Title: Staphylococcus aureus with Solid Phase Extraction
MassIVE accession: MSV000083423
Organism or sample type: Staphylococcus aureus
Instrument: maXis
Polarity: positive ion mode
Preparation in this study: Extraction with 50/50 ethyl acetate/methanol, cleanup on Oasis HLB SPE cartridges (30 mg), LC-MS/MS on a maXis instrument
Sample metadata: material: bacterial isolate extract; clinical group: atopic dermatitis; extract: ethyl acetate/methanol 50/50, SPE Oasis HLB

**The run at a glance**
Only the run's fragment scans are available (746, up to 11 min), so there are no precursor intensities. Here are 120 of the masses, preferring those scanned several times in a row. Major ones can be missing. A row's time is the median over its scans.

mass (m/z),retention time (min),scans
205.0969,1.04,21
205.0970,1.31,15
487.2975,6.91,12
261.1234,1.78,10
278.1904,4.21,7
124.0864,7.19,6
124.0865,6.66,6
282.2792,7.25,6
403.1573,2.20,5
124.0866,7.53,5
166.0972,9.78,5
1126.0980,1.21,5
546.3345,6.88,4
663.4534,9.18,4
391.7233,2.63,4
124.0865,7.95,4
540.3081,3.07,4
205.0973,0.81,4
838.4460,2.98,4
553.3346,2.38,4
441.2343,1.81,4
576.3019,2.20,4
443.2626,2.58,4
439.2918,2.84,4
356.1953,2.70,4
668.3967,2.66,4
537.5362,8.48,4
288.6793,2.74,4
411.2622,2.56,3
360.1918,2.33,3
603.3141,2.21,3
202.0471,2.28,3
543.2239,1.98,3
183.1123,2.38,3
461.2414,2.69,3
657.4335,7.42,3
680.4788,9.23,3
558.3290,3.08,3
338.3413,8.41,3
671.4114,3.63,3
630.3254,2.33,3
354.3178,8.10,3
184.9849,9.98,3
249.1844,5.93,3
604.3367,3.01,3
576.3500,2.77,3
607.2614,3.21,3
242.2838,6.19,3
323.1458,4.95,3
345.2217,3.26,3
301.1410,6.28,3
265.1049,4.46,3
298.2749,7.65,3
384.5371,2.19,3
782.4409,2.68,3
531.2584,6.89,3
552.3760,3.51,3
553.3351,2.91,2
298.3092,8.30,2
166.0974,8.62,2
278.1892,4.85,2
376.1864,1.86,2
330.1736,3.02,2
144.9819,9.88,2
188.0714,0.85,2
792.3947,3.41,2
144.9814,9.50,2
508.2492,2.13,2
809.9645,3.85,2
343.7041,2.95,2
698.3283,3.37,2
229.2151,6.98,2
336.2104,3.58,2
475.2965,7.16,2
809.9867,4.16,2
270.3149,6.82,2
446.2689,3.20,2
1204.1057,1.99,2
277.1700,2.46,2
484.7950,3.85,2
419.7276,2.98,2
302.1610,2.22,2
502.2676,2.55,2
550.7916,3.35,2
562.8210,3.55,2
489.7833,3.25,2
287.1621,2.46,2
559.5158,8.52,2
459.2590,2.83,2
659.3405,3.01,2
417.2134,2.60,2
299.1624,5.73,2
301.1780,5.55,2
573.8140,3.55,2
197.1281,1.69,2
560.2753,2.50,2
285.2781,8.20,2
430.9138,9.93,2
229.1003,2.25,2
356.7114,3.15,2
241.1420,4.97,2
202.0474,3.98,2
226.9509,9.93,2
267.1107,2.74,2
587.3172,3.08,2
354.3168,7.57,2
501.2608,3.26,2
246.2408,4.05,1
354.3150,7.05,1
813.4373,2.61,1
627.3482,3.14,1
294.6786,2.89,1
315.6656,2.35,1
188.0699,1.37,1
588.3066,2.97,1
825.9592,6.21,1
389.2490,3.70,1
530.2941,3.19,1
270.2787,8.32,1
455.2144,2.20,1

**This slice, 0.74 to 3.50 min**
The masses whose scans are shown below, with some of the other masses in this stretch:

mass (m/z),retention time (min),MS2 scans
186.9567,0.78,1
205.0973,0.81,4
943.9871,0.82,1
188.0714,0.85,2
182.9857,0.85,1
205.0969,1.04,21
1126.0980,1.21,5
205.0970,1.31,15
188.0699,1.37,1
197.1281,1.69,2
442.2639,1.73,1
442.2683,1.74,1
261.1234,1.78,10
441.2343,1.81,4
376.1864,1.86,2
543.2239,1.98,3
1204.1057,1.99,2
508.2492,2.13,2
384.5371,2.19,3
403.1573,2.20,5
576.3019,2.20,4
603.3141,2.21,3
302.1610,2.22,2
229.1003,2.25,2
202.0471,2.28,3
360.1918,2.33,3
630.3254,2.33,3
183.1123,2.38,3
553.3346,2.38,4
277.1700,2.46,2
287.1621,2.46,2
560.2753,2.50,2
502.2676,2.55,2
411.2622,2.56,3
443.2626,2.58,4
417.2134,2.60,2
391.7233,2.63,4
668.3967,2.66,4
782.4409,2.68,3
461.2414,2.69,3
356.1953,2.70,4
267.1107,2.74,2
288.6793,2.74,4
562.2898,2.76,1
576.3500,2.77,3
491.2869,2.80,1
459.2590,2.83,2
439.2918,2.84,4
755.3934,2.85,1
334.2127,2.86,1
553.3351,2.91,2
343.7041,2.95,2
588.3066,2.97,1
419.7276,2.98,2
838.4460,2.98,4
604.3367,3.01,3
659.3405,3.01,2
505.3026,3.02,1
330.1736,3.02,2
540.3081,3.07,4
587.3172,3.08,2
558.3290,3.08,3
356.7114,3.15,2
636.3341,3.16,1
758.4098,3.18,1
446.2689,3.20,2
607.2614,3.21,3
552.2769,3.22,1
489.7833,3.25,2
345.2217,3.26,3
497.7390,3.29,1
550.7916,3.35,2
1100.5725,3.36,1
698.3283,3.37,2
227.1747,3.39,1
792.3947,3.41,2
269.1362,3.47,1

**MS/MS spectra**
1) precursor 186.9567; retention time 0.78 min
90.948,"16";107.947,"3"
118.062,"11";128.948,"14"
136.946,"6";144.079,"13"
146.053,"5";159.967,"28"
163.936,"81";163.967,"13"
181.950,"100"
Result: Likely inorganic or metal-containing ion. A better scan would help confirm this.

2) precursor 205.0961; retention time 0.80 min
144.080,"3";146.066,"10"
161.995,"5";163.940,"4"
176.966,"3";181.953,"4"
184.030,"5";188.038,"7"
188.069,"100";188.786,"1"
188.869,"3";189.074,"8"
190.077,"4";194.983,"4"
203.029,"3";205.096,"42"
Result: Likely Tryptophan, NC(Cc1c[nH]c2ccccc12)C(=O)O (C11H12N2O2, [M+H]+). Likely class: Indoles and derivatives.
Annotated peaks: 205.096 C11H13N2O2+ (precursor); 188.069 C11H10NO2+ (loss of NH3)
Candidates for C11H12N2O2 [M+H]+, with the chance of each: Tryptophan, NC(Cc1c[nH]c2ccccc12)C(=O)O, p=71%; other, p=29%

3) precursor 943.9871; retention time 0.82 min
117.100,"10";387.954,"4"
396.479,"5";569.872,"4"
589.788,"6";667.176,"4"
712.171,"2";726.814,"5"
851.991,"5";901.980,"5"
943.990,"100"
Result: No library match. No formula scored well. Mass differences fit C2H2O to 901.980. Low-mass fragments fit 117.100 C5H13N2O+.

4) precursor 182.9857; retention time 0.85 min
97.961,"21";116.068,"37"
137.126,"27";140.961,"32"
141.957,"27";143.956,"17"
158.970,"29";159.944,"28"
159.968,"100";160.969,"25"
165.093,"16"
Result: Likely inorganic or metal-containing ion. A better scan would help confirm this.

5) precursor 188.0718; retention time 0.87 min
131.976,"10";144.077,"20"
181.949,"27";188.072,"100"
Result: Comes out with scan 2, and together they fit one molecule, C11H12N2O2, as [M+H]+ there and [M+H-NH3]+ here. The ion is then C11H10NO2+.

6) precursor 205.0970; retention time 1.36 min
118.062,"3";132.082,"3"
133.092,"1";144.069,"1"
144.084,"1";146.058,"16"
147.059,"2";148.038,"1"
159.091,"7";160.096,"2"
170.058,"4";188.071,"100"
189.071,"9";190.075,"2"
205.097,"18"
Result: Putatively Tryptophan (C11H12N2O2, [M+H]+): NC(Cc1c[nH]c2ccccc12)C(=O)O The isomer O=C(O)CNCc1c[nH]c2ccccc12 fits about as well.
Annotated peaks: 205.097 C11H13N2O2+ (precursor); 188.071 C11H10NO2+ (loss of NH3); 170.058 C11H8NO+ (loss of H2O + NH3); 159.091 C10H11N2+ (loss of CH2O2); 146.058 C9H8NO+ (loss of C2H5NO); 132.082 C9H10N+ (loss of C2H3NO2)

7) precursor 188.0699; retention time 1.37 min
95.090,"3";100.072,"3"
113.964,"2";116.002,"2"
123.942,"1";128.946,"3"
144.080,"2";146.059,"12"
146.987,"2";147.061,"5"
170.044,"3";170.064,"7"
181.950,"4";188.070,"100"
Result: Comes out with scan 6, and together they fit one molecule, C11H12N2O2, as [M+H]+ there and [M+H-NH3]+ here. The ion is then C11H10NO2+.

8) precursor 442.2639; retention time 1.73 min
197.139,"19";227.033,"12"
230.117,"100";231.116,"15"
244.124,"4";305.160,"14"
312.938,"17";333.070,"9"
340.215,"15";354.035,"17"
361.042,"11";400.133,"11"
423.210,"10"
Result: C20H36N5O6+; most likely C20H35N5O6 as [M+H]+. No structure assigned. A better scan would help confirm this.
Annotated peaks: 244.124 C5H18N5O6+; 230.117 C14H16NO2+; 197.139 C9H17N4O+
Candidates for C20H35N5O6 [M+H]+, with the chance of each: CCC(C)C(N)C(=O)NC(C(=O)N1CCCC1C(=O)NC(CC(N)=O)C(=O)O)C(C)C (in silico), p=8%; CC(C)CC(N)C(=O)NC(C(=O)N1CCCC1C(=O)NC(CC(N)=O)C(=O)O)C(C)C (in silico), p=4%; other, p=88%

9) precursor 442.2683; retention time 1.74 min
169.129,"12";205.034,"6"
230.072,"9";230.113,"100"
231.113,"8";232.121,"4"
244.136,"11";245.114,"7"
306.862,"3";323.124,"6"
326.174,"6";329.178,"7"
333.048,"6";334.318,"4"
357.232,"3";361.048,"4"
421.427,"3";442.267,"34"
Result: C20H36N5O6+; most likely C20H35N5O6 as [M+H]+. No structure assigned. A better scan would help confirm this.
Annotated peaks: 442.267 C20H36N5O6+ (precursor); 329.178 C14H25N4O5+; 245.114 C10H17N2O5+; 232.121 C11H14N5O+; 230.113 C9H16N3O4+; 205.034 C8H5N4O3+
Candidates for C20H35N5O6 [M+H]+, with the chance of each: CCC(C)C(N)C(=O)NC(C(=O)N1CCCC1C(=O)NC(CC(N)=O)C(=O)O)C(C)C (in silico), p=8%; CC(C)CC(N)C(=O)NC(C(=O)N1CCCC1C(=O)NC(CC(N)=O)C(=O)O)C(C)C (in silico), p=4%; other, p=88%

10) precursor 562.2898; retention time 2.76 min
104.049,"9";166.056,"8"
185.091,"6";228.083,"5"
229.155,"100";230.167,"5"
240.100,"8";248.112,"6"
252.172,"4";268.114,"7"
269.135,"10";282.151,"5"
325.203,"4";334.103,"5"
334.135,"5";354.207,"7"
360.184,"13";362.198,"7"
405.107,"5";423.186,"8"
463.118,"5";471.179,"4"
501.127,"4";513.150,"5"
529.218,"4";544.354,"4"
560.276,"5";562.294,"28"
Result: C24H44N5O8S+; most likely C24H43N5O8S as [M+H]+. No structure assigned. A better scan would help confirm this.
Annotated peaks: 562.294 C24H44N5O8S+ (precursor); 405.107 C14H21N4O8S+; 230.167 C11H24N3S+; 185.091 C8H13N2O3+; 104.049 C7H6N+

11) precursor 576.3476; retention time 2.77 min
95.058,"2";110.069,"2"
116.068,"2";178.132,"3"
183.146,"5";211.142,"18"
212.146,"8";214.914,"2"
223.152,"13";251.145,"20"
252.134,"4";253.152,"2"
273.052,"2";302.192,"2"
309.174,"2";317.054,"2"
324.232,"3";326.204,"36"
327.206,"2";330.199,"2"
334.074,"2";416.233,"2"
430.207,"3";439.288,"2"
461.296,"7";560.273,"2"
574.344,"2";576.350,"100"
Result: C28H46N7O6+; most likely C28H45N7O6 as [M+H]+. No structure assigned. A better scan would help confirm this.
Annotated peaks: 439.288 C22H39N4O5+; 430.207 C21H28N5O5+; 416.233 C26H30N3O2+; 334.074 C13H12N5O6+; 309.174 C11H25N4O6+; 252.134 C12H18N3O3+; 211.142 C11H19N2O2+; 178.132 C10H16N3+

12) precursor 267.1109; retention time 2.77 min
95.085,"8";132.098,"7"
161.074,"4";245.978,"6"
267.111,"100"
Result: Tentative composition C16H15N2O2+. A better scan would help confirm this.

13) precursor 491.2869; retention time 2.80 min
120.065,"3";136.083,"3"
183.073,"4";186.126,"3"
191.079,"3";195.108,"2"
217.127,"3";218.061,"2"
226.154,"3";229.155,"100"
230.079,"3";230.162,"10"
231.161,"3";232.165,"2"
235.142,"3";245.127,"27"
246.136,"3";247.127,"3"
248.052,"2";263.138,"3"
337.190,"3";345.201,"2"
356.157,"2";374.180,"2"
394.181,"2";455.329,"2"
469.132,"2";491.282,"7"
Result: [M+H]+ of C25H38N4O6; a weak lead is tyrosyl-l-valyl-l-prolyl-l-leucine, CC(C)CC(NC(=O)C1CCCN1C(=O)C(NC(=O)C(N)Cc1ccc(O)cc1)C(C)C)C(=O)O or something close to it.
Annotated peaks: 491.282 C25H39N4O6+ (precursor); 245.127 C14H17N2O2+; 229.155 C11H21N2O3+
Candidates for C25H38N4O6 [M+H]+, with the chance of each: tyrosyl-l-valyl-l-prolyl-l-leucine, CC(C)CC(NC(=O)C1CCCN1C(=O)C(NC(=O)C(N)Cc1ccc(O)cc1)C(C)C)C(=O)O, p=28%; CCC(C)C(NC(=O)C1CCCN1C(=O)C(NC(=O)C(N)Cc1ccc(O)cc1)C(C)C)C(=O)O (in silico), p=7%; other, p=65%

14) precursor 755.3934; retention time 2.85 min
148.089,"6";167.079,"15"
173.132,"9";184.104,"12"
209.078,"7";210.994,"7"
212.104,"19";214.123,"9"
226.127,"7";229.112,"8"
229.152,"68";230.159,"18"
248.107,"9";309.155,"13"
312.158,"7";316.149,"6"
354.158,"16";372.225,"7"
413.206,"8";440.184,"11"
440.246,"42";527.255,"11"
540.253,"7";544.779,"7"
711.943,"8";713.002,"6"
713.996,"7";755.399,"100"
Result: C33H55N8O12+; most likely C33H54N8O12 as [M+H]+. No structure assigned. A better scan would help confirm this.
Annotated peaks: 755.399 C33H55N8O12+ (precursor); 173.132 C13H17+

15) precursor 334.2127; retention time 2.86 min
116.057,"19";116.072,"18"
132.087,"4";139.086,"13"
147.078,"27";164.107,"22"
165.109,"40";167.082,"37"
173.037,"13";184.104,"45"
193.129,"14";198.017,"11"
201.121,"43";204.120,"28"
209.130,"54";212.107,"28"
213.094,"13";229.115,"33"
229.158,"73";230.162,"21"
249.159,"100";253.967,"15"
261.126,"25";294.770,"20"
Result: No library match. Ranked ion formulas (unconfirmed): C18H28N3O3+, score 0.11. Low-mass fragments fit 116.072 C5H10NO2+.

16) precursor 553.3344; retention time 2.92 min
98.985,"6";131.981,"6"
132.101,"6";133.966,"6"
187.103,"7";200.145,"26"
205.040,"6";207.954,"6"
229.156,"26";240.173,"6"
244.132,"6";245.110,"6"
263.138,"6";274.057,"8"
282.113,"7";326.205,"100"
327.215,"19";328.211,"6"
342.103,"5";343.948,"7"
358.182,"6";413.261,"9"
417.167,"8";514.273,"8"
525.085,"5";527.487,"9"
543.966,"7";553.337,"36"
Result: C26H45N6O7+; most likely C26H44N6O7 as [M+H]+. No structure assigned. Likely class: Polypeptides. A better scan would help confirm this.
Annotated peaks: 553.337 C26H45N6O7+ (precursor); 413.261 C21H37N2O6+; 358.182 C17H28NO7+; 342.103 C12H16N5O7+; 282.113 C17H16NO3+; 274.057 C11H8N5O4+; 263.138 C14H19N2O3+; 244.132 C15H18NO2+; 240.173 C17H22N+; 200.145 C14H18N+; 132.101 C6H14NO2+

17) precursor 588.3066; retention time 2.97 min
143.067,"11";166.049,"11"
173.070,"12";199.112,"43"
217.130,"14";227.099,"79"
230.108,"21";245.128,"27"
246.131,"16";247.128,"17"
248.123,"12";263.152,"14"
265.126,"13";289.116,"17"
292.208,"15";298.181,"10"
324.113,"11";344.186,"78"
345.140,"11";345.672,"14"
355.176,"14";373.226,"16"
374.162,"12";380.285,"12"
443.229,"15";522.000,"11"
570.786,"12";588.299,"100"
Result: C29H42N5O8+; most likely C29H41N5O8 as [M+H]+. No structure assigned. A better scan would help confirm this.
Annotated peaks: 588.299 C29H42N5O8+ (precursor); 344.186 C20H26NO4+; 324.113 C9H18N5O8+; 298.181 C19H24NO2+; 263.152 C18H19N2+; 248.123 C9H18N3O5+; 247.128 C10H19N2O5+; 246.131 C11H20NO5+; 245.128 C14H17N2O2+; 217.130 C8H17N4O3+; 199.112 C14H15O+; 173.070 C10H9N2O+; 166.049 C8H8NO3+

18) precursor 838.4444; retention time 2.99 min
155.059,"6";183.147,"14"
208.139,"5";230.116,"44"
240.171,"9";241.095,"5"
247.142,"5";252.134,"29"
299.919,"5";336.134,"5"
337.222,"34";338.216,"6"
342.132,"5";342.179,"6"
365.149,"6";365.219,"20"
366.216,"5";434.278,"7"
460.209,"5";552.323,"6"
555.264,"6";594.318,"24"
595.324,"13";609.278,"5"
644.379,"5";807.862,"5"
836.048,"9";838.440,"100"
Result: C41H60N9O10+; most likely C41H59N9O10 as [M+H]+. No structure assigned. A better scan would help confirm this.
Annotated peaks: 838.440 C41H60N9O10+ (precursor); 208.139 C6H18N5O3+; 155.059 C10H7N2+
Candidates for C41H59N9O10 [M+H]+, with the chance of each: CCC(C)C(NC(=O)C1CCCN1C(=O)CNC(=O)C1CCCN1C(=O)C(Cc1ccccc1)NC(=O)C1CCCN1)C(=O)N1CCCC1C(=O)NC(CC(N)=O)C(=O)O, p=35%; CC(C)CC(NC(=O)C1CCCN1C(=O)CNC(=O)C1CCCN1C(=O)C(Cc1ccccc1)NC(=O)C1CCCN1)C(=O)N1CCCC1C(=O)NC(CC(N)=O)C(=O)O (in silico), p=3%; other, p=62%

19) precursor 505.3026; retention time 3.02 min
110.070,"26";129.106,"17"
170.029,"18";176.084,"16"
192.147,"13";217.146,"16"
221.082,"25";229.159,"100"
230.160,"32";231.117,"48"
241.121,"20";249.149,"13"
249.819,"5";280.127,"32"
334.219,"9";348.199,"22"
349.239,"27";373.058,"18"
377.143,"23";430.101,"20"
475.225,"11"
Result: [M+H]+ of C26H40N4O6; a weak lead is CCC(C)C(NC(=O)C1CCCN1C(=O)C(NC(=O)C(N)Cc1ccc(O)cc1)C(C)CC)C(=O)O or something close to it. A better scan would help confirm this.
Annotated peaks: 377.143 C17H21N4O6+; 280.127 C13H18N3O4+; 249.149 C15H21O3+; 241.121 C16H17O2+; 231.117 C18H15+; 229.159 C16H21O+; 110.070 C5H8N3+
Candidates for C26H40N4O6 [M+H]+, with the chance of each: CCC(C)C(NC(=O)C1CCCN1C(=O)C(NC(=O)C(N)Cc1ccc(O)cc1)C(C)CC)C(=O)O, p=34%; CCC(C)C(NC(=O)C1CCCN1C(=O)C(CC(C)C)NC(=O)C(N)Cc1ccc(O)cc1)C(=O)O (in silico), p=3%; other, p=63%

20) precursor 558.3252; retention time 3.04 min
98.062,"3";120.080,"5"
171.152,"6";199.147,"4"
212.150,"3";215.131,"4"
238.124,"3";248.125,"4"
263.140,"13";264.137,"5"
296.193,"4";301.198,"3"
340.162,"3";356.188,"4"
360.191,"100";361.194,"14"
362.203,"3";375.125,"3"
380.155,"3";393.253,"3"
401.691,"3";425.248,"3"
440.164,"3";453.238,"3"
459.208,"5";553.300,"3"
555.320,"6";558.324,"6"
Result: Tentative composition C29H44N5O6+.
Annotated peaks: 558.324 C29H44N5O6+ (precursor); 360.191 C19H26N3O4+; 264.137 C18H18NO+; 120.080 C8H10N+

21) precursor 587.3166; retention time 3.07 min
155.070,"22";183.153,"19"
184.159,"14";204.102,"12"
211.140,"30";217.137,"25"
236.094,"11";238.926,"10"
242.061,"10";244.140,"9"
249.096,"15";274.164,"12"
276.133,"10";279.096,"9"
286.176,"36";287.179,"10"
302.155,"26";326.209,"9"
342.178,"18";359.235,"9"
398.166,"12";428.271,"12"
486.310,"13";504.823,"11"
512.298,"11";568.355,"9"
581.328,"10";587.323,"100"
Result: C29H43N6O7+; most likely C29H42N6O7 as [M+H]+. No structure assigned. A better scan would help confirm this.
Annotated peaks: 587.323 C29H43N6O7+ (precursor); 486.310 C26H40N5O4+; 302.155 C21H20NO+; 286.176 C13H24N3O4+; 276.133 C14H18N3O3+; 244.140 C9H18N5O3+; 236.094 C13H10N5+; 211.140 C6H19N4O4+; 204.102 C12H14NO2+; 155.070 C8H11O3+

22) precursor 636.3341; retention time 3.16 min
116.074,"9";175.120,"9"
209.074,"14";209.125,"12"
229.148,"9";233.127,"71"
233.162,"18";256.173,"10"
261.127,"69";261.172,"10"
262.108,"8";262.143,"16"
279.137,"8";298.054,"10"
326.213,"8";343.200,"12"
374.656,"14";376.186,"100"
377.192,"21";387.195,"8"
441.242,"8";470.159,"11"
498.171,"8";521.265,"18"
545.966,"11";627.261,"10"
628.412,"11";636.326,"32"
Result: C34H46N5O7+; most likely C34H45N5O7 as [M+H]+. No structure assigned. A better scan would help confirm this.
Annotated peaks: 521.265 C30H37N2O6+; 441.242 C30H33O3+; 387.195 C26H27O3+; 279.137 C19H19O2+; 262.143 C15H20NO3+; 261.172 C14H21N4O+; 261.127 C19H17O+; 233.127 C13H17N2O2+; 209.125 C6H17N4O4+
Candidates for C34H45N5O7 [M+H]+, with the chance of each: CC(C)CC(NC(=O)C(N)Cc1ccccc1)C(=O)N1CCCC1C(=O)NC(Cc1ccc(O)cc1)C(=O)N1CCCC1C(=O)O (in silico), p=5%; CCC(C)C(NC(=O)C(N)Cc1ccccc1)C(=O)N1CCCC1C(=O)NC(Cc1ccc(O)cc1)C(=O)N1CCCC1C(=O)O (in silico), p=5%; other, p=90%

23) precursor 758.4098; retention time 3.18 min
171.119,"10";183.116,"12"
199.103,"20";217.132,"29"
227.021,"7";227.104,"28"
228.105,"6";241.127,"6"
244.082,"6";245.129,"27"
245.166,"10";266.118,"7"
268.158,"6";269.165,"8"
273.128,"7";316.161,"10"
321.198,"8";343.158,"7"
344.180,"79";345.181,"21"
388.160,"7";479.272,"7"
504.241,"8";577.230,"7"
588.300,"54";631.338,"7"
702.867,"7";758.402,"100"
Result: C37H56N7O10+; most likely C37H55N7O10 as [M+H]+. No structure assigned. A better scan would help confirm this.
Annotated peaks: 758.402 C37H56N7O10+ (precursor); 269.165 C17H21N2O+; 268.158 C8H22N5O5+; 245.166 C15H21N2O+; 217.132 C13H17N2O+; 199.103 C4H15N4O5+; 183.116 C14H15+
Candidates for C37H55N7O10 [M+H]+, with the chance of each: CC(NC(=O)C(N)C(C)C)C(=O)N1CCCC1C(=O)NC(Cc1ccccc1)C(=O)N1CCCC1C(=O)NC(CCC(=O)O)C(=O)NC(C(=O)O)C(C)C (in silico), p=16%; other, p=84%

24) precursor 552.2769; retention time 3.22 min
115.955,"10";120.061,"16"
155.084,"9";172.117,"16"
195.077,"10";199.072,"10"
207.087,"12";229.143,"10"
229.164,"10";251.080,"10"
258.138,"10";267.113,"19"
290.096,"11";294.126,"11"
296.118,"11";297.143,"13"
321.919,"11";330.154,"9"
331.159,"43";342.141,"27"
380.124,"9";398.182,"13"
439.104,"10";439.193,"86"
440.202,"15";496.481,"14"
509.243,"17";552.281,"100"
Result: C27H39N5NaO6+; most likely C27H39N5O6 as [M+Na]+. No structure assigned. A better scan would help confirm this.
Annotated peaks: 552.281 C27H39N5NaO6+ (precursor); 380.124 C18H19N3NaO5+; 258.138 C6H20N5O6+
Candidates for C27H39N5O6 [M+Na]+, with the chance of each: CCC(C)C(NC(=O)C1CCCN1C(=O)C(Cc1ccccc1)NC(=O)C1CCCN1C(=O)CN)C(=O)O, p=39%; CC(C)CC(NC(=O)C1CCCN1C(=O)C(Cc1ccccc1)NC(=O)C1CCCN1C(=O)CN)C(=O)O, p=9%; other, p=52%

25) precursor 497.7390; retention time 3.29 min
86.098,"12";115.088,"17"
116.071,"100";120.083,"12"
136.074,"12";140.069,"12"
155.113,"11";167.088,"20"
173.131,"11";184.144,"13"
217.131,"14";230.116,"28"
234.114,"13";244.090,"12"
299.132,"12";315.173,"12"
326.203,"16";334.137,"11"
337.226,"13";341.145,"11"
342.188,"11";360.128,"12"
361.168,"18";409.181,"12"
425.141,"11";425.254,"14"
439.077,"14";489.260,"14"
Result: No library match. No formula scored well. Low-mass fragments fit 116.071 C5H10NO2+, 115.088 C5H11N2O+, 86.098 C5H12N+.

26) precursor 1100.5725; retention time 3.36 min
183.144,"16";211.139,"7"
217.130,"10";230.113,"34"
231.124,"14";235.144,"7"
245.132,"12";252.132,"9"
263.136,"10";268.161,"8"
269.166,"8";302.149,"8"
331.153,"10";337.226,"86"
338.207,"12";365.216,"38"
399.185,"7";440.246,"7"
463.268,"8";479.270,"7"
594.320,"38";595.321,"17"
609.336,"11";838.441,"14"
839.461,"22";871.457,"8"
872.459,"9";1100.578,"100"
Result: Tentative composition C55H78N11O13+.
Annotated peaks: 1100.578 C55H78N11O13+ (precursor); 235.144 C13H19N2O2+; 217.130 C8H17N4O3+
Candidates for C55H77N11O13 [M+H]+, with the chance of each: CCC(C)C(NC(=O)C1CCCN1C(=O)CNC(=O)C1CCCN1C(=O)C(Cc1ccccc1)NC(=O)C1CCCN1C(=O)C(Cc1ccc(O)cc1)NC(=O)C(N)C(C)C)C(=O)N1CCCC1C(=O)NC(CC(N)=O)C(=O)O, p=20%; other, p=80%

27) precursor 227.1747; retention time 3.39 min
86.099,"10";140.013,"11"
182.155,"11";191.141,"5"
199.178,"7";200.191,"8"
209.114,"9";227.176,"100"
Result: The ion is C12H23N2O2+. A better scan would help confirm this.

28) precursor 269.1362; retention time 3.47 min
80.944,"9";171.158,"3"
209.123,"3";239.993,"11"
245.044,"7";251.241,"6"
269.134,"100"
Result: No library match. No formula scored well. Mass differences fit H3PO4 to 171.158. Low-mass fragments fit 171.158 C8H19N4+.

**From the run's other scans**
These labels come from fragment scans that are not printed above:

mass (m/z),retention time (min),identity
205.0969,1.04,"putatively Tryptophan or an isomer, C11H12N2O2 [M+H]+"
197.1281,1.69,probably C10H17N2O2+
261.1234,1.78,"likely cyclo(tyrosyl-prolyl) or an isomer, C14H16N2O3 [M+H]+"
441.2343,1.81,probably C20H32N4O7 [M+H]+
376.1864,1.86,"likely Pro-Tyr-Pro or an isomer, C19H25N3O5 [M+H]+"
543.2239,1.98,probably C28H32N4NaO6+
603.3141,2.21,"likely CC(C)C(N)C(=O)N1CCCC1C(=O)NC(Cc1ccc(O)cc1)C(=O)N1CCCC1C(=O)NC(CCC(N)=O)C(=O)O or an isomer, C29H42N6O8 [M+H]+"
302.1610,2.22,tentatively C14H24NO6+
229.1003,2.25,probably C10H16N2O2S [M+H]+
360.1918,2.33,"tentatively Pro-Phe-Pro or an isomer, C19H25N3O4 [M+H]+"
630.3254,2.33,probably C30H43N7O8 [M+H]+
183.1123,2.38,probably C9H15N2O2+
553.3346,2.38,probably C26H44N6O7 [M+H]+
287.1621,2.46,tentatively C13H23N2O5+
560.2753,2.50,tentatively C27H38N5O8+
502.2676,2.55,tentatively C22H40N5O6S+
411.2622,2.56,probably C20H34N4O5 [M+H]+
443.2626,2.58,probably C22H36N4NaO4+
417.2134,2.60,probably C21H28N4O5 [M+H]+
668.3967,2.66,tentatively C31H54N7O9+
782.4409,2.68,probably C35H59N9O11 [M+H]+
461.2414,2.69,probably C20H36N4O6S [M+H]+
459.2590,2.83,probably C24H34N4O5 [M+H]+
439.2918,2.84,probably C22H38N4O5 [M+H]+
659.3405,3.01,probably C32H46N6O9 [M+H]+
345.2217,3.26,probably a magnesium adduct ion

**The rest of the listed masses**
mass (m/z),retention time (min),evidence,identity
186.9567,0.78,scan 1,probably an inorganic or metal-containing ion
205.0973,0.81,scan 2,"likely Tryptophan, C11H12N2O2 [M+H]+"
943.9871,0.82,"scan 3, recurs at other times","not assigned (perhaps background, or a peak's tail)"
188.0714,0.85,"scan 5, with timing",probably [M+H-NH3]+ of the molecule that gives 205.0973 (likely Tryptophan)
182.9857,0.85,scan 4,probably an inorganic or metal-containing ion
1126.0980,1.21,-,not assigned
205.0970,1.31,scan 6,"putatively Tryptophan or an isomer, C11H12N2O2 [M+H]+"
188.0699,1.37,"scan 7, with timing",probably [M+H-NH3]+ of the molecule that gives 205.0970 (putatively Tryptophan or an isomer)
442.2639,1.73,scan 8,probably C20H35N5O6 [M+H]+
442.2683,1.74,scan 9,probably C20H35N5O6 [M+H]+
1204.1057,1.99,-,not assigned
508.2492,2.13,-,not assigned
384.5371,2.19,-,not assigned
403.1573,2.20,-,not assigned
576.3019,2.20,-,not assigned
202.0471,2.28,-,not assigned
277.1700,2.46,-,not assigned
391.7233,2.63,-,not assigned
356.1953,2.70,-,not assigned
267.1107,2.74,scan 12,tentatively C16H15N2O2+
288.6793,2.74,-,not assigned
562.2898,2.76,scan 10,probably C24H43N5O8S [M+H]+
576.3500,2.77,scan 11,probably C28H45N7O6 [M+H]+
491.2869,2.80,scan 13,"tentatively tyrosyl-l-valyl-l-prolyl-l-leucine or an isomer, C25H38N4O6 [M+H]+"
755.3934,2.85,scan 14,probably C33H54N8O12 [M+H]+
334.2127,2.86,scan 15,not assigned
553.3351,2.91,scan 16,probably C26H44N6O7 [M+H]+
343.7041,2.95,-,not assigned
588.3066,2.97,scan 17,probably C29H41N5O8 [M+H]+
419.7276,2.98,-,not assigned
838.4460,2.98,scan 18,probably C41H59N9O10 [M+H]+
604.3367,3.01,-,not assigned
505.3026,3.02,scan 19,"tentatively CCC(C)C(NC(=O)C1CCCN1C(=O)C(NC(=O)C(N)Cc1ccc(O)cc1)C(C)CC)C(=O)O or an isomer, C26H40N4O6 [M+H]+"
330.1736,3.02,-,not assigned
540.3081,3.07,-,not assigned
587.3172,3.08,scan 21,probably C29H42N6O7 [M+H]+
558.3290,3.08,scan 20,tentatively C29H44N5O6+
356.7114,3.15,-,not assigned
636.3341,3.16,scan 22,probably C34H45N5O7 [M+H]+
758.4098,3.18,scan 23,probably C37H55N7O10 [M+H]+
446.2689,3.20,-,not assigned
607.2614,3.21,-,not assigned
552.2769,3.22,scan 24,probably C27H39N5O6 [M+Na]+
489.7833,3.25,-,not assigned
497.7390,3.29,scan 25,not assigned
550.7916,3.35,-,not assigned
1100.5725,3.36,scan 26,tentatively C55H78N11O13+
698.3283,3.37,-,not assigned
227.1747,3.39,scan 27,probably C12H23N2O2+
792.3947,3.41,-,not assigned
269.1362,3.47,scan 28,not assigned

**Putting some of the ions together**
- At 0.81 min, 2 masses probably come from one molecule, likely Tryptophan (C11H12N2O2): 205.0973 [M+H]+ and 188.0714 [M+H-NH3]+.
- At 1.31 min, 2 masses probably come from one molecule, putatively Tryptophan or an isomer (C11H12N2O2): 205.0970 [M+H]+ and 188.0699 [M+H-NH3]+.